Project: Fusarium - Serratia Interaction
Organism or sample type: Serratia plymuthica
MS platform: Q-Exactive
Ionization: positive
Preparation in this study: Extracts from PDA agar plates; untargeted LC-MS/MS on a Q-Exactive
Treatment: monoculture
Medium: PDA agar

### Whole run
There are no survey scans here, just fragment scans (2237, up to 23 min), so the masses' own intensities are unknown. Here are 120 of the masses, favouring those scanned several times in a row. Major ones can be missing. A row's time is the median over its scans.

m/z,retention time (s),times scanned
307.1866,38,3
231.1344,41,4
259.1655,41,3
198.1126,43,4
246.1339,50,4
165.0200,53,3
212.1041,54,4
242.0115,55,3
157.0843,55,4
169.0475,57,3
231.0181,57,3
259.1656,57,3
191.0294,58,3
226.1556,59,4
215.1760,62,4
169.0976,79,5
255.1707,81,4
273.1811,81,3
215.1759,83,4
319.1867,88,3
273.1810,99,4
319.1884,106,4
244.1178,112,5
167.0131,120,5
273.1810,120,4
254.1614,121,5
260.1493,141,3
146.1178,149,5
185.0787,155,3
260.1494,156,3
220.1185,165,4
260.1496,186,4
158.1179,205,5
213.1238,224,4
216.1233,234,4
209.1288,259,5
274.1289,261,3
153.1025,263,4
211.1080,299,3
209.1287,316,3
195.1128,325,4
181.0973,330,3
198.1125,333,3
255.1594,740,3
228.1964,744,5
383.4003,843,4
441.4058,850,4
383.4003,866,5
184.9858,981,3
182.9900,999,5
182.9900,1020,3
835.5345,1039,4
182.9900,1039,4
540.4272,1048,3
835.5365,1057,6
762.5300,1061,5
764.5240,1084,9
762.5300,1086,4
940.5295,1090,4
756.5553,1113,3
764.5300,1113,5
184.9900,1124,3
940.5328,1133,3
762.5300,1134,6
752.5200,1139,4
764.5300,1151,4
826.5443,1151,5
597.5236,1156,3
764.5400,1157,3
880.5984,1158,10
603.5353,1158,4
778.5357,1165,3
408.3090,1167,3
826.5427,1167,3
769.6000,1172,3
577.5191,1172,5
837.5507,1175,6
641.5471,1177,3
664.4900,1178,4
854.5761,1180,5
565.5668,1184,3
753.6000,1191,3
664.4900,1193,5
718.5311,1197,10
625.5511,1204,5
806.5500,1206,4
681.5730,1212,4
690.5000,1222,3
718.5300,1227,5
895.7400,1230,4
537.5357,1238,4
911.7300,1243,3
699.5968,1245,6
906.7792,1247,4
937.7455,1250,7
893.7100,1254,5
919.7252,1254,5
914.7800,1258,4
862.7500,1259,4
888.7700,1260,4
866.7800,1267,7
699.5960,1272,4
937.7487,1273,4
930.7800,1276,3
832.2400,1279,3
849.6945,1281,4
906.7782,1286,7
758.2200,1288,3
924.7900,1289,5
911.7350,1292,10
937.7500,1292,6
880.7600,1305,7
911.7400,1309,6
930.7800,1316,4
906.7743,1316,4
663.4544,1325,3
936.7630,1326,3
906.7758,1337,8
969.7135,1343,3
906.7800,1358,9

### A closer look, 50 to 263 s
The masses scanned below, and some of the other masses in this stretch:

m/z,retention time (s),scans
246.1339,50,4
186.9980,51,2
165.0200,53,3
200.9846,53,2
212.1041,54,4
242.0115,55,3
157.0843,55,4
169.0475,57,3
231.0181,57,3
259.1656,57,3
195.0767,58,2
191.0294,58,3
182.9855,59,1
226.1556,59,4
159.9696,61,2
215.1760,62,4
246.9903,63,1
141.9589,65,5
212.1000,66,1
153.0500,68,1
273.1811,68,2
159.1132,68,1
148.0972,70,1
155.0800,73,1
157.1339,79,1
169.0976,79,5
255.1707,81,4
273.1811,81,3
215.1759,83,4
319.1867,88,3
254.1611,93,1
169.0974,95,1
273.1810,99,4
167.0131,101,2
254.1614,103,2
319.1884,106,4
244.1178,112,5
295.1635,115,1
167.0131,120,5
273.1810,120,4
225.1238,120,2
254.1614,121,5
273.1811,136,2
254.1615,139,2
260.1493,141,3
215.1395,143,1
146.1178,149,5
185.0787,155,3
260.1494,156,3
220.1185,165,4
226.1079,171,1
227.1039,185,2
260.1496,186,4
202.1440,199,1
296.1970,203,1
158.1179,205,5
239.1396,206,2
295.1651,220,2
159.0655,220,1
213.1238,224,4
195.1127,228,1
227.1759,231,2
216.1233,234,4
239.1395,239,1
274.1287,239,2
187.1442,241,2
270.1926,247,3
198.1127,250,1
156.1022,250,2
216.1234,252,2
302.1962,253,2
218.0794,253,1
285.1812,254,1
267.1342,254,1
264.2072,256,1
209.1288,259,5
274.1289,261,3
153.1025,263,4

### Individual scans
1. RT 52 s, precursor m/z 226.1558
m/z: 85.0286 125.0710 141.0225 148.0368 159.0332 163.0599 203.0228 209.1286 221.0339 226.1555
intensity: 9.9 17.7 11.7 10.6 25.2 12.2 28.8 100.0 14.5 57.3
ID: Best ion formula, uncertain: C11H20N3O2+. (p = 0.81).
Chance of each structure for C11H19N3O2 [M+H]+:
0.24 NCCCCC1NC(=O)C2CCCN2C1=O
0.76 something else
Peak formulas, by exact mass:
226.1555 C11H20N3O2+ precursor
209.1286 C11H17N2O2+ loss of NH3
125.0710 C6H9N2O+
85.0286 C4H5O2+

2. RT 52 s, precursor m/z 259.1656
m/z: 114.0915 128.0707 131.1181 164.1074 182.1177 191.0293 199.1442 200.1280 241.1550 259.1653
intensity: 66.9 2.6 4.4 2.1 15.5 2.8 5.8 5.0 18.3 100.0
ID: Ion C12H23N2O4+, likely [M+H]+ of C12H22N2O4; structure open. (p = 0.98).
Chance of each structure for C12H22N2O4 [M+H]+:
0.20 CC(=O)NCCCCNC(=O)CCCCC(=O)O (in silico)
0.80 something else
Peak formulas, by exact mass:
259.1653 C12H23N2O4+ precursor
241.1550 C12H21N2O3+ loss of H2O
200.1280 C10H18NO3+ loss of C2H5NO
199.1442 C10H19N2O2+ loss of C2H4O2
182.1177 C10H16NO2+ loss of C2H7NO2
131.1181 C6H15N2O+
114.0915 C6H12NO+

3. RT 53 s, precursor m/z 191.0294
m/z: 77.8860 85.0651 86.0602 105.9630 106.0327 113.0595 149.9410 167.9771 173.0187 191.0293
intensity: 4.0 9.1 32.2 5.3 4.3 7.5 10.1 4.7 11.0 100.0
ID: Mass differences fit H2O to 173.0187. No formula scored well. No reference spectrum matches.

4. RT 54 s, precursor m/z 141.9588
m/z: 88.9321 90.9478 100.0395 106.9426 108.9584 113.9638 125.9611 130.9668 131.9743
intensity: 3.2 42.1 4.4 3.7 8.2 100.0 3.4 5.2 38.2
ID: Likely inorganic or metal-containing ion. (p = 0.80)

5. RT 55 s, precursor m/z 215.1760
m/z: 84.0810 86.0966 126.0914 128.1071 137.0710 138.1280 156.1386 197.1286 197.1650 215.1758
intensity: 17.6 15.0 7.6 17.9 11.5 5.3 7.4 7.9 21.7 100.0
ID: Ion C11H23N2O2+, likely [M+H]+ of C11H22N2O2; structure open. (p = 0.98). Class: Carboxylic acids and derivatives.
Chance of each structure for C11H22N2O2 [M+H]+:
0.09 CCCC(=O)NCCCCCNC(C)=O (in silico)
0.03 CC(=O)NCCCCCNC(C)C(C)=O (in silico)
0.88 something else
Peak formulas, by exact mass:
215.1758 C11H23N2O2+ precursor
197.1650 C11H21N2O+ loss of H2O
156.1386 C9H18NO+ loss of C2H5NO
138.1280 C9H16N+ loss of C2H7NO2
128.1071 C7H14NO+ loss of C4H9NO
126.0914 C7H12NO+ loss of C4H11NO
86.0966 C5H12N+
84.0810 C5H10N+

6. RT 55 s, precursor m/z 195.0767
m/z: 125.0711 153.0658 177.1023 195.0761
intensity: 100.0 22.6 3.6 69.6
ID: Composition C9H11N2O3+; not identified further. (p = 0.98).
Peak formulas, by exact mass:
195.0761 C9H11N2O3+ precursor
153.0658 C7H9N2O2+ loss of C2H2O
125.0711 C6H9N2O+ loss of C3H2O2

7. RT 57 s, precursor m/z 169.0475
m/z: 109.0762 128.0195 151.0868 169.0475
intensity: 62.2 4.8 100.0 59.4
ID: Best ion formula, uncertain: C6H10NaO4+. Some main peaks are unassigned, so the spectrum may be mixed.

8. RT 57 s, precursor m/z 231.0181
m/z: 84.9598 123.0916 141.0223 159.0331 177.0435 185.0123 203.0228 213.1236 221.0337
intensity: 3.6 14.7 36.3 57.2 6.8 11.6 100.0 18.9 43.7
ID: Likely calcium adduct ion: CaC7H11O6+. (p = 0.60)

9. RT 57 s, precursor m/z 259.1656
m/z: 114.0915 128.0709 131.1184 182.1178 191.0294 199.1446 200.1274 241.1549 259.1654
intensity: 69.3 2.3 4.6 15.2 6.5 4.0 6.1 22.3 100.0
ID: Ion C12H23N2O4+, likely [M+H]+ of C12H22N2O4; structure open. (p = 0.98).
Chance of each structure for C12H22N2O4 [M+H]+:
0.20 CC(=O)NCCCCNC(=O)CCCCC(=O)O (in silico)
0.80 something else
Peak formulas, by exact mass:
259.1654 C12H23N2O4+ precursor
241.1549 C12H21N2O3+ loss of H2O
200.1274 C10H18NO3+ loss of C2H5NO
199.1446 C10H19N2O2+ loss of C2H4O2
182.1178 C10H16NO2+ loss of C2H7NO2
131.1184 C6H15N2O+
114.0915 C6H12NO+

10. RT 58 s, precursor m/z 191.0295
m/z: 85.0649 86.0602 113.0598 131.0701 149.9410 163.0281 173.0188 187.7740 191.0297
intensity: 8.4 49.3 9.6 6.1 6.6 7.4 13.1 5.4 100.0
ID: Mass differences fit H2O to 173.0188. No formula scored well. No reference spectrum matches.

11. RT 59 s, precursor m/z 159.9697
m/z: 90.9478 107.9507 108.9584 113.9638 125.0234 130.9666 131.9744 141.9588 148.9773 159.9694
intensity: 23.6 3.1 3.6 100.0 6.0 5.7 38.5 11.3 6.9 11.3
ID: Likely inorganic or metal-containing ion. (p = 0.80)

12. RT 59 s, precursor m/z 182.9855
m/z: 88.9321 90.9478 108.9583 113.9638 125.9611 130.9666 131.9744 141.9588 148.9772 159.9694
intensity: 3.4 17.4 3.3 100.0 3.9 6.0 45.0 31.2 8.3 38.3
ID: Likely inorganic or metal-containing ion. (p = 0.80)

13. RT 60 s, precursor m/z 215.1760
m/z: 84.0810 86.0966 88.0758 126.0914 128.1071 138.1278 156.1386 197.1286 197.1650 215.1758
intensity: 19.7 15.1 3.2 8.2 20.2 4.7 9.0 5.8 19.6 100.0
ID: Ion C11H23N2O2+, likely [M+H]+ of C11H22N2O2; structure open. (p = 0.99). Class: Carboxylic acids and derivatives.
Chance of each structure for C11H22N2O2 [M+H]+:
0.09 CCCC(=O)NCCCCCNC(C)=O (in silico)
0.03 CC(=O)NCCCCCNC(C)C(C)=O (in silico)
0.88 something else
Peak formulas, by exact mass:
215.1758 C11H23N2O2+ precursor
197.1650 C11H21N2O+ loss of H2O
156.1386 C9H18NO+ loss of C2H5NO
138.1278 C9H16N+ loss of C2H7NO2
128.1071 C7H14NO+ loss of C4H9NO
126.0914 C7H12NO+ loss of C4H11NO
88.0758 C4H10NO+
86.0966 C5H12N+
84.0810 C5H10N+

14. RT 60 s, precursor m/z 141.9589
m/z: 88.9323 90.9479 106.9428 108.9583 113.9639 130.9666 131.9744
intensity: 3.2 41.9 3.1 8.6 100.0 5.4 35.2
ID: Likely inorganic or metal-containing ion. (p = 0.80)

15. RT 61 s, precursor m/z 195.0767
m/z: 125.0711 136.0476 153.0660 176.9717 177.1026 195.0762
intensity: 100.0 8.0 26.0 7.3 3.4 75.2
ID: Composition C9H11N2O3+; not identified further. (p = 0.98).
Peak formulas, by exact mass:
195.0762 C9H11N2O3+ precursor
153.0660 C7H9N2O2+ loss of C2H2O
125.0711 C6H9N2O+ loss of C3H2O2

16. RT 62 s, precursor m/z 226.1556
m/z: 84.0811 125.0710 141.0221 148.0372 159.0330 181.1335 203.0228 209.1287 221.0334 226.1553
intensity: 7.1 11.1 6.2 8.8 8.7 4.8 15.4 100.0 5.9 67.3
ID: Ion C11H20N3O2+, likely [M+H]+ of C11H19N3O2; structure open. (p = 0.94).
Chance of each structure for C11H19N3O2 [M+H]+:
0.40 NCCCCC1NC(=O)C2CCCN2C1=O
0.60 something else
Peak formulas, by exact mass:
226.1553 C11H20N3O2+ precursor
209.1287 C11H17N2O2+ loss of NH3
181.1335 C10H17N2O+ loss of CH3NO
125.0710 C6H9N2O+
84.0811 C5H10N+

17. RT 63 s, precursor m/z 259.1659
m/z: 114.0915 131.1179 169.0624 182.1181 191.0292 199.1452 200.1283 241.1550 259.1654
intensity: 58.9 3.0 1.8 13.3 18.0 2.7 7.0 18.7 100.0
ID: Ion C12H23N2O4+, likely [M+H]+ of C12H22N2O4; structure open. (p = 0.97).
Chance of each structure for C12H22N2O4 [M+H]+:
0.20 CC(=O)NCCCCNC(=O)CCCCC(=O)O (in silico)
0.80 something else
Peak formulas, by exact mass:
259.1654 C12H23N2O4+ precursor
241.1550 C12H21N2O3+ loss of H2O
200.1283 C10H18NO3+ loss of C2H5NO
199.1452 C10H19N2O2+ loss of C2H4O2
182.1181 C10H16NO2+ loss of C2H7NO2
131.1179 C6H15N2O+
114.0915 C6H12NO+

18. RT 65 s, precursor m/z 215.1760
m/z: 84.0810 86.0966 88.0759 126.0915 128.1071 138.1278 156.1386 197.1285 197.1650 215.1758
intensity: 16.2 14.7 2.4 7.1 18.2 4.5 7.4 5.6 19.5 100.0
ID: Ion C11H23N2O2+, likely [M+H]+ of C11H22N2O2; structure open. (p = 0.99).
Chance of each structure for C11H22N2O2 [M+H]+:
0.09 CCCC(=O)NCCCCCNC(C)=O (in silico)
0.03 CC(=O)NCCCCCNC(C)C(C)=O (in silico)
0.88 something else
Peak formulas, by exact mass:
215.1758 C11H23N2O2+ precursor
197.1650 C11H21N2O+ loss of H2O
156.1386 C9H18NO+ loss of C2H5NO
138.1278 C9H16N+ loss of C2H7NO2
128.1071 C7H14NO+ loss of C4H9NO
126.0915 C7H12NO+ loss of C4H11NO
88.0759 C4H10NO+
86.0966 C5H12N+
84.0810 C5H10N+

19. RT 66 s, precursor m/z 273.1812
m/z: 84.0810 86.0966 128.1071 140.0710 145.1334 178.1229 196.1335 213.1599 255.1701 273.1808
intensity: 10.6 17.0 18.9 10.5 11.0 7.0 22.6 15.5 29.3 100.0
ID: Ion C13H25N2O4+, likely [M+H]+ of C13H24N2O4; structure open. (p = 0.98).
Chance of each structure for C13H24N2O4 [M+H]+:
0.19 CC(=O)NCCCCCNC(=O)CCCCC(=O)O (in silico)
0.81 something else
Peak formulas, by exact mass:
273.1808 C13H25N2O4+ precursor
255.1701 C13H23N2O3+ loss of H2O
213.1599 C11H21N2O2+ loss of C2H4O2
196.1335 C11H18NO2+ loss of C2H7NO2
178.1229 C11H16NO+
145.1334 C7H17N2O+
140.0710 C7H10NO2+
128.1071 C7H14NO+
86.0966 C5H12N+
84.0810 C5H10N+

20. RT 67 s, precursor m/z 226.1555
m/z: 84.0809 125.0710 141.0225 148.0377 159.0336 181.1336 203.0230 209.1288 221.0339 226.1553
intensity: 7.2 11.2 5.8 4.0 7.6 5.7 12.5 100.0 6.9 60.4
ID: Ion C11H20N3O2+, likely [M+H]+ of C11H19N3O2; structure open. (p = 0.94).
Chance of each structure for C11H19N3O2 [M+H]+:
0.40 NCCCCC1NC(=O)C2CCCN2C1=O
0.60 something else
Peak formulas, by exact mass:
226.1553 C11H20N3O2+ precursor
209.1288 C11H17N2O2+ loss of NH3
181.1336 C10H17N2O+ loss of CH3NO
125.0710 C6H9N2O+
84.0809 C5H10N+

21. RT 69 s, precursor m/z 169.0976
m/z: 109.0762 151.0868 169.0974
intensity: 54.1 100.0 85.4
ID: Ion C8H13N2O2+, likely [M+H]+ of C8H12N2O2; structure open. (p = 1.00).
Peak formulas, by exact mass:
169.0974 C8H13N2O2+ precursor
151.0868 C8H11N2O+ loss of H2O
109.0762 C6H9N2+ loss of C2H4O2

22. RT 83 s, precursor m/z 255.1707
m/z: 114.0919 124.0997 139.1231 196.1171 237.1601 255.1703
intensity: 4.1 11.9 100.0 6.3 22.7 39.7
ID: Best ion formula, uncertain: C13H23N2O3+. (p = 0.60).
Peak formulas, by exact mass:
255.1703 C13H23N2O3+ precursor
237.1601 C13H21N2O2+ loss of H2O
139.1231 C8H15N2+
114.0919 C6H12NO+

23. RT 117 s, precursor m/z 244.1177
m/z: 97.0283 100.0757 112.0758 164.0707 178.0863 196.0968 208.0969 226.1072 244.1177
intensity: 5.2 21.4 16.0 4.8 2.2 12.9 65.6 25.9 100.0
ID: Composition C11H18NO5+; not identified further. (p = 0.99).
Chance of each structure for C11H19NO6 [M+H-H2O]+:
0.09 O=C1CCCCN1CC1(O)OC(CO)C(O)C1O (in silico)
0.04 O=C1CCCCN1CC1(O)OCC(O)C(O)C1O (in silico)
0.87 something else
Peak formulas, by exact mass:
244.1177 C11H18NO5+ precursor
226.1072 C11H16NO4+ loss of H2O
208.0969 C11H14NO3+ loss of 2 H2O
196.0968 C10H14NO3+ loss of CH4O2
164.0707 C9H10NO2+
112.0758 C6H10NO+
100.0757 C5H10NO+
97.0283 C5H5O2+

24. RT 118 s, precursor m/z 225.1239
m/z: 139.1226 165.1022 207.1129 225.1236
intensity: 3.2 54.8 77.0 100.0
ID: Ion C11H17N2O3+, likely [M+H]+ of C11H16N2O3; structure open. (p = 0.97).
Peak formulas, by exact mass:
225.1236 C11H17N2O3+ precursor
207.1129 C11H15N2O2+ loss of H2O
165.1022 C9H13N2O+ loss of C2H4O2
139.1226 C8H15N2+ loss of C3H2O3

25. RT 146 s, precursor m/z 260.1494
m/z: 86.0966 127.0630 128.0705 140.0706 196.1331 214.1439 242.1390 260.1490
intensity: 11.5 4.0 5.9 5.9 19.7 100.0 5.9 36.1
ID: Ion C12H22NO5+, likely [M+H]+ of C12H21NO5; structure open. (p = 0.99).
Peak formulas, by exact mass:
260.1490 C12H22NO5+ precursor
242.1390 C12H20NO4+ loss of H2O
214.1439 C11H20NO3+ loss of CH2O2
196.1331 C11H18NO2+ loss of CH2O2 + H2O
140.0706 C7H10NO2+
128.0705 C6H10NO2+
86.0966 C5H12N+

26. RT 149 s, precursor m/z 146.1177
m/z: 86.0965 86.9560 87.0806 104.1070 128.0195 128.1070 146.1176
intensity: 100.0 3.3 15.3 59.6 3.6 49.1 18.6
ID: Composition C7H16NO2+; not identified further. (p = 1.00).
Peak formulas, by exact mass:
146.1176 C7H16NO2+ precursor
128.1070 C7H14NO+ loss of H2O
104.1070 C5H14NO+ loss of C2H2O
87.0806 C5H11O+ loss of C2H5NO
86.0965 C5H12N+ loss of C2H4O2

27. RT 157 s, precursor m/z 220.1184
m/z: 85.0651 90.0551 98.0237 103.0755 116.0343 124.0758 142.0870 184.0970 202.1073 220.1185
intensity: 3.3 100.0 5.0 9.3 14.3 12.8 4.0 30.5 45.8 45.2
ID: Putatively pantothenic acid (C9H17NO5, [M+H]+): CC(C)(CO)C(O)C(=O)NCCC(=O)O Regioisomers cannot be ruled out by MS2.
Peak formulas, by exact mass:
220.1185 C9H18NO5+ precursor
202.1073 C9H16NO4+ loss of H2O
184.0970 C9H14NO3+ loss of 2 H2O
142.0870 C7H12NO2+ loss of C2H6O3
124.0758 C7H10NO+
116.0343 C4H6NO3+ (*C(=O)NCCC(=O)O)
103.0755 C5H11O2+ (*C(O)C(C)(C)CO)
98.0237 C4H4NO2+
90.0551 C3H8NO2+
85.0651 C5H9O+

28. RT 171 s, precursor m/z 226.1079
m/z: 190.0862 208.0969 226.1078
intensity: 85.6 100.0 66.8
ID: Ion C11H16NO4+, likely [M+H]+ of C11H15NO4; structure open. (p = 0.78).
Chance of each structure for C11H15NO4 [M+H]+:
0.17 Tetrahydroindol 2, Cn1cc(C=O)c2c1C(C)(O)C(O)CC2O
0.10 Cc1cc(C)n(CC(C)O)c(=O)c1C(=O)O
0.04 3-[bis(2-hydroxyethyl)amino]benzoic acid, O=C(O)c1cccc(N(CCO)CCO)c1
0.69 something else
Peak formulas, by exact mass:
226.1078 C11H16NO4+ precursor
208.0969 C11H14NO3+ loss of H2O
190.0862 C11H12NO2+ loss of 2 H2O

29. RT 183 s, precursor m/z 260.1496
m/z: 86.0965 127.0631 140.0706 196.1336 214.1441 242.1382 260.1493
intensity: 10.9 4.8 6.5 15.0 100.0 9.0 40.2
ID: Ion C12H22NO5+, likely [M+H]+ of C12H21NO5; structure open. (p = 0.99).
Peak formulas, by exact mass:
260.1493 C12H22NO5+ precursor
242.1382 C12H20NO4+ loss of H2O
214.1441 C11H20NO3+ loss of CH2O2
196.1336 C11H18NO2+ loss of CH2O2 + H2O
140.0706 C7H10NO2+
86.0965 C5H12N+

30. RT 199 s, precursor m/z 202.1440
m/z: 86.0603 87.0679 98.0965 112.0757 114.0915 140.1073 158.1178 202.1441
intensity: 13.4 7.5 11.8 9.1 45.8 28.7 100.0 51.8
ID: Ion C10H20NO3+, likely [M+H]+ of C10H19NO3; structure open. (p = 0.90).
Peak formulas, by exact mass:
202.1441 C10H20NO3+ precursor
158.1178 C8H16NO2+ loss of C2H4O
140.1073 C8H14NO+ loss of C2H6O2
114.0915 C6H12NO+ loss of C4H8O2
112.0757 C6H10NO+ loss of C4H10O2
98.0965 C6H12N+
86.0603 C4H8NO+

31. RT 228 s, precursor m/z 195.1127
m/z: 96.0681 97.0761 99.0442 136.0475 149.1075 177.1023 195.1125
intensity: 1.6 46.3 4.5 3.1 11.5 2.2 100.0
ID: Composition C10H15N2O2+; not identified further. (p = 0.99).
Peak formulas, by exact mass:
195.1125 C10H15N2O2+ precursor
177.1023 C10H13N2O+ loss of H2O
149.1075 C9H13N2+ loss of CH2O2
99.0442 C5H7O2+ loss of C5H8N2
97.0761 C5H9N2+ loss of C5H6O2

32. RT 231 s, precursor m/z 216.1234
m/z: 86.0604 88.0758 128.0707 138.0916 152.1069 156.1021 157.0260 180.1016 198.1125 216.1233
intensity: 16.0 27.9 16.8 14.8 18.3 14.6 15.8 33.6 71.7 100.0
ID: Ion C10H18NO4+, likely [M+H]+ of C10H17NO4; structure open. (p = 0.98).
Peak formulas, by exact mass:
216.1233 C10H18NO4+ precursor
198.1125 C10H16NO3+ loss of H2O
180.1016 C10H14NO2+ loss of 2 H2O
156.1021 C8H14NO2+ loss of C2H4O2
152.1069 C9H14NO+ loss of CH2O2 + H2O
138.0916 C8H12NO+ loss of C2H6O3
128.0707 C6H10NO2+ loss of C4H8O2
88.0758 C4H10NO+
86.0604 C4H8NO+

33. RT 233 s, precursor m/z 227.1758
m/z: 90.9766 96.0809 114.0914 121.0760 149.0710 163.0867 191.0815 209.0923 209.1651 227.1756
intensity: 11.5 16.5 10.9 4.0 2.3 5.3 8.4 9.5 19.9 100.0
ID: Best ion formula, uncertain: C12H23N2O2+. The call may need more than this one scan. (p = 0.84).
Peak formulas, by exact mass:
227.1756 C12H23N2O2+ precursor
209.1651 C12H21N2O+ loss of H2O
121.0760 C7H9N2+
114.0914 C6H12NO+
96.0809 C6H10N+

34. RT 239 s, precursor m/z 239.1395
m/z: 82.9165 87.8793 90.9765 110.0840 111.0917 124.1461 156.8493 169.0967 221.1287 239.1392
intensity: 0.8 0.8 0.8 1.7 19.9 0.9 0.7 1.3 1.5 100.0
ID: Best ion formula, uncertain: C12H19N2O3+. (p = 0.69).
Peak formulas, by exact mass:
239.1392 C12H19N2O3+ precursor
221.1287 C12H17N2O2+ loss of H2O
169.0967 C8H13N2O2+ loss of C4H6O
111.0917 C6H11N2+

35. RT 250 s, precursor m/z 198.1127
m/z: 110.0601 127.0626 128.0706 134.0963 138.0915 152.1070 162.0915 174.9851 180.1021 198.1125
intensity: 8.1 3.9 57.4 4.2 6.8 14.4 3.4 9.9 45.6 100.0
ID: Composition C10H16NO3+; not identified further. (p = 0.99).
Peak formulas, by exact mass:
198.1125 C10H16NO3+ precursor
180.1021 C10H14NO2+ loss of H2O
162.0915 C10H12NO+ loss of 2 H2O
152.1070 C9H14NO+ loss of CH2O2
138.0915 C8H12NO+ loss of C2H4O2
134.0963 C9H12N+ loss of CH2O2 + H2O
128.0706 C6H10NO2+ loss of C4H6O
110.0601 C6H8NO+ loss of C4H8O2

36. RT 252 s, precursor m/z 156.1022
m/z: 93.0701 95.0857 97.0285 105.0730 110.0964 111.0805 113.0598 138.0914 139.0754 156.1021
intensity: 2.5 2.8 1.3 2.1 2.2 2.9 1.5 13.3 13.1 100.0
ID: Composition C8H14NO2+; not identified further. (p = 1.00).
Peak formulas, by exact mass:
156.1021 C8H14NO2+ precursor
139.0754 C8H11O2+ loss of NH3
138.0914 C8H12NO+ loss of H2O
113.0598 C6H9O2+ loss of C2H5N
111.0805 C7H11O+ loss of CH3NO
110.0964 C7H12N+ loss of CH2O2
97.0285 C5H5O2+ loss of C3H9N
95.0857 C7H11+ loss of CH3NO2
93.0701 C7H9+ loss of CH5NO2

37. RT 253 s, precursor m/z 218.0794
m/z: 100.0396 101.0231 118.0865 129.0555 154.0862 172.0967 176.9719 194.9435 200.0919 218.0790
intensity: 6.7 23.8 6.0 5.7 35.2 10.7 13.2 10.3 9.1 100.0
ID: Best ion formula, uncertain: C10H13NNaO3+. (p = 0.68).
Chance of each structure for C10H13NO3 [M+Na]+:
0.30 N-Acetyldopamine, CC(=O)NCCc1ccc(O)c(O)c1
0.70 something else
Peak formulas, by exact mass:
218.0790 C10H13NNaO3+ precursor
154.0862 C8H12NO2+ loss of C2HNaO
129.0555 C6H9O3+ loss of C4H4NNa
101.0231 C4H5O3+
100.0396 C4H6NO2+

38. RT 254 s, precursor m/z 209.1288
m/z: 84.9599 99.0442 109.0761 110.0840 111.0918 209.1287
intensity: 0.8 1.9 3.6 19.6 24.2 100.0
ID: Composition C11H17N2O2+; not identified further. (p = 0.99).
Peak formulas, by exact mass:
209.1287 C11H17N2O2+ precursor
111.0918 C6H11N2+ loss of C5H6O2
109.0761 C6H9N2+
99.0442 C5H7O2+

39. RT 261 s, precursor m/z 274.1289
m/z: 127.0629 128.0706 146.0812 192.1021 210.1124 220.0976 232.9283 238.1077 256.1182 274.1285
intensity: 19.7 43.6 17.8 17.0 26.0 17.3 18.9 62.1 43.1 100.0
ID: Ion C12H20NO6+, likely [M+H]+ of C12H19NO6; structure open. (p = 0.90).
Peak formulas, by exact mass:
274.1285 C12H20NO6+ precursor
256.1182 C12H18NO5+ loss of H2O
238.1077 C12H16NO4+ loss of 2 H2O
220.0976 C12H14NO3+ loss of 3 H2O
210.1124 C11H16NO3+ loss of CH2O2 + H2O
192.1021 C11H14NO2+
146.0812 C6H12NO3+
128.0706 C6H10NO2+

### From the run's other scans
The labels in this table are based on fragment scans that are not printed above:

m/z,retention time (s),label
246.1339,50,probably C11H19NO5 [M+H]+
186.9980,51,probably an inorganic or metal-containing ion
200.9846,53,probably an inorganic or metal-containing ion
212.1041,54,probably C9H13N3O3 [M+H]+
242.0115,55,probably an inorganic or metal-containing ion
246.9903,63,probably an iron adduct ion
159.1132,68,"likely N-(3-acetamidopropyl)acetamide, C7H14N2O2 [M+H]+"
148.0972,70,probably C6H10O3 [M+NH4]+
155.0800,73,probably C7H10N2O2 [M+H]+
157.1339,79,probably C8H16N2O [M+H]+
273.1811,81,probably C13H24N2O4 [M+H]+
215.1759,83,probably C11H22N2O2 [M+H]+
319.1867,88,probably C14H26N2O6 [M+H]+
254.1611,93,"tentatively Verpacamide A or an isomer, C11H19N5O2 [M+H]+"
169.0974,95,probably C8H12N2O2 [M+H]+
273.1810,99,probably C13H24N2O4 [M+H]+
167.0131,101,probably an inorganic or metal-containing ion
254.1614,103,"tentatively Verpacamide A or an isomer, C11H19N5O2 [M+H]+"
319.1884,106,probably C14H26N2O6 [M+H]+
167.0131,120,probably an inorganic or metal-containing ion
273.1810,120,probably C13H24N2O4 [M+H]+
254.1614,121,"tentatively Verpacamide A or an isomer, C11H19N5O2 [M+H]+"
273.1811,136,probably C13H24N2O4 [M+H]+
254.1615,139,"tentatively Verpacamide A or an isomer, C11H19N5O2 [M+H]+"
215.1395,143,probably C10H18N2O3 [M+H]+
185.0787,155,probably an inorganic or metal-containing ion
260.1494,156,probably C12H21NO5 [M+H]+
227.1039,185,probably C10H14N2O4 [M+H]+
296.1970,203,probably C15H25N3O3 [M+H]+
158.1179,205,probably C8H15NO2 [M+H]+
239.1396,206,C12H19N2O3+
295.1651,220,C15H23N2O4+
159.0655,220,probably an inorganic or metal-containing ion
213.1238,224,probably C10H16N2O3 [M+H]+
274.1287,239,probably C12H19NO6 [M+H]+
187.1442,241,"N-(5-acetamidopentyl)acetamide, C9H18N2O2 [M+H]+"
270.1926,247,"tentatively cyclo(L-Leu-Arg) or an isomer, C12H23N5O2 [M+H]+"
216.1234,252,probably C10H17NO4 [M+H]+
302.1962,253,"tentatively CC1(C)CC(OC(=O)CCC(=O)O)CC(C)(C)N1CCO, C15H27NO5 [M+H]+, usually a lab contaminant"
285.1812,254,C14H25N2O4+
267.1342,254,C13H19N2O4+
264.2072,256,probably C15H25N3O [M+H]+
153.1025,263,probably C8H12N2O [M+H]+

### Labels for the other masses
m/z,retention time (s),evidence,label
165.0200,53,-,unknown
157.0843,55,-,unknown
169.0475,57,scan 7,tentatively C6H10NaO4+ (the spectrum may be mixed)
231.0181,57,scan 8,probably a calcium adduct ion
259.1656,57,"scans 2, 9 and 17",probably C12H22N2O4 [M+H]+
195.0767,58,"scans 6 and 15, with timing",probably [M+H-NH3]+ of the molecule that gives 212.1041 (C9H13N3O3)
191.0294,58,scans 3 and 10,unknown
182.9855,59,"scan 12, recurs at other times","probably an inorganic or metal-containing ion (perhaps background, or a peak's tail)"
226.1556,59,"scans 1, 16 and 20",probably C11H19N3O2 [M+H]+
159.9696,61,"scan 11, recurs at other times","probably an inorganic or metal-containing ion (perhaps background, or a peak's tail)"
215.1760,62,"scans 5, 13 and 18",probably C11H22N2O2 [M+H]+
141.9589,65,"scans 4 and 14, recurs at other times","probably an inorganic or metal-containing ion (perhaps background, or a peak's tail)"
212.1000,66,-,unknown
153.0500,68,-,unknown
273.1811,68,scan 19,probably C13H24N2O4 [M+H]+
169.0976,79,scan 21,probably C8H12N2O2 [M+H]+
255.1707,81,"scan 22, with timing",probably [M+H-H2O]+ of the molecule that gives 273.1811 (C13H24N2O4)
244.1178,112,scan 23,C11H18NO5+
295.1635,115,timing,probably [M+Na]+ of the molecule that gives 273.1810 (C13H24N2O4)
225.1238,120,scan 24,probably C11H16N2O3 [M+H]+
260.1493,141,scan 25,probably C12H21NO5 [M+H]+
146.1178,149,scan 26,C7H16NO2+
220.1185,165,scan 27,"putatively pantothenic acid, C9H17NO5 [M+H]+"
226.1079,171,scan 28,probably C11H15NO4 [M+H]+
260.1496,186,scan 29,probably C12H21NO5 [M+H]+
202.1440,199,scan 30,probably C10H19NO3 [M+H]+
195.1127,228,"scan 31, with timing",probably [M+H-H2O]+ of the molecule that gives 213.1238 (C10H16N2O3)
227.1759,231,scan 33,tentatively C12H23N2O2+
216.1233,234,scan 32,probably C10H17NO4 [M+H]+
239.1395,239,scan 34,tentatively C12H19N2O3+
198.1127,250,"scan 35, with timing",probably [M+H-H2O]+ of the molecule that gives 216.1234 (C10H17NO4)
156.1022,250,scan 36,C8H14NO2+
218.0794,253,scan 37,tentatively C10H13NNaO3+
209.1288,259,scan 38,C11H17N2O2+
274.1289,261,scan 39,probably C12H19NO6 [M+H]+

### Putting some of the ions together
- At 54 s, 2 masses probably come from one molecule, C9H13N3O3: 212.1041 [M+H]+ and 195.0767 [M+H-NH3]+.
- At 81 s, 2 masses probably come from one molecule, C13H24N2O4: 273.1811 [M+H]+ and 255.1707 [M+H-H2O]+.
- At 120 s, 2 masses probably come from one molecule, C13H24N2O4: 273.1810 [M+H]+ and 295.1635 [M+Na]+.
- At 224 s, 2 masses probably come from one molecule, C10H16N2O3: 213.1238 [M+H]+ and 195.1127 [M+H-H2O]+.
- At 252 s, 2 masses probably come from one molecule, C10H17NO4: 216.1234 [M+H]+ and 198.1127 [M+H-H2O]+.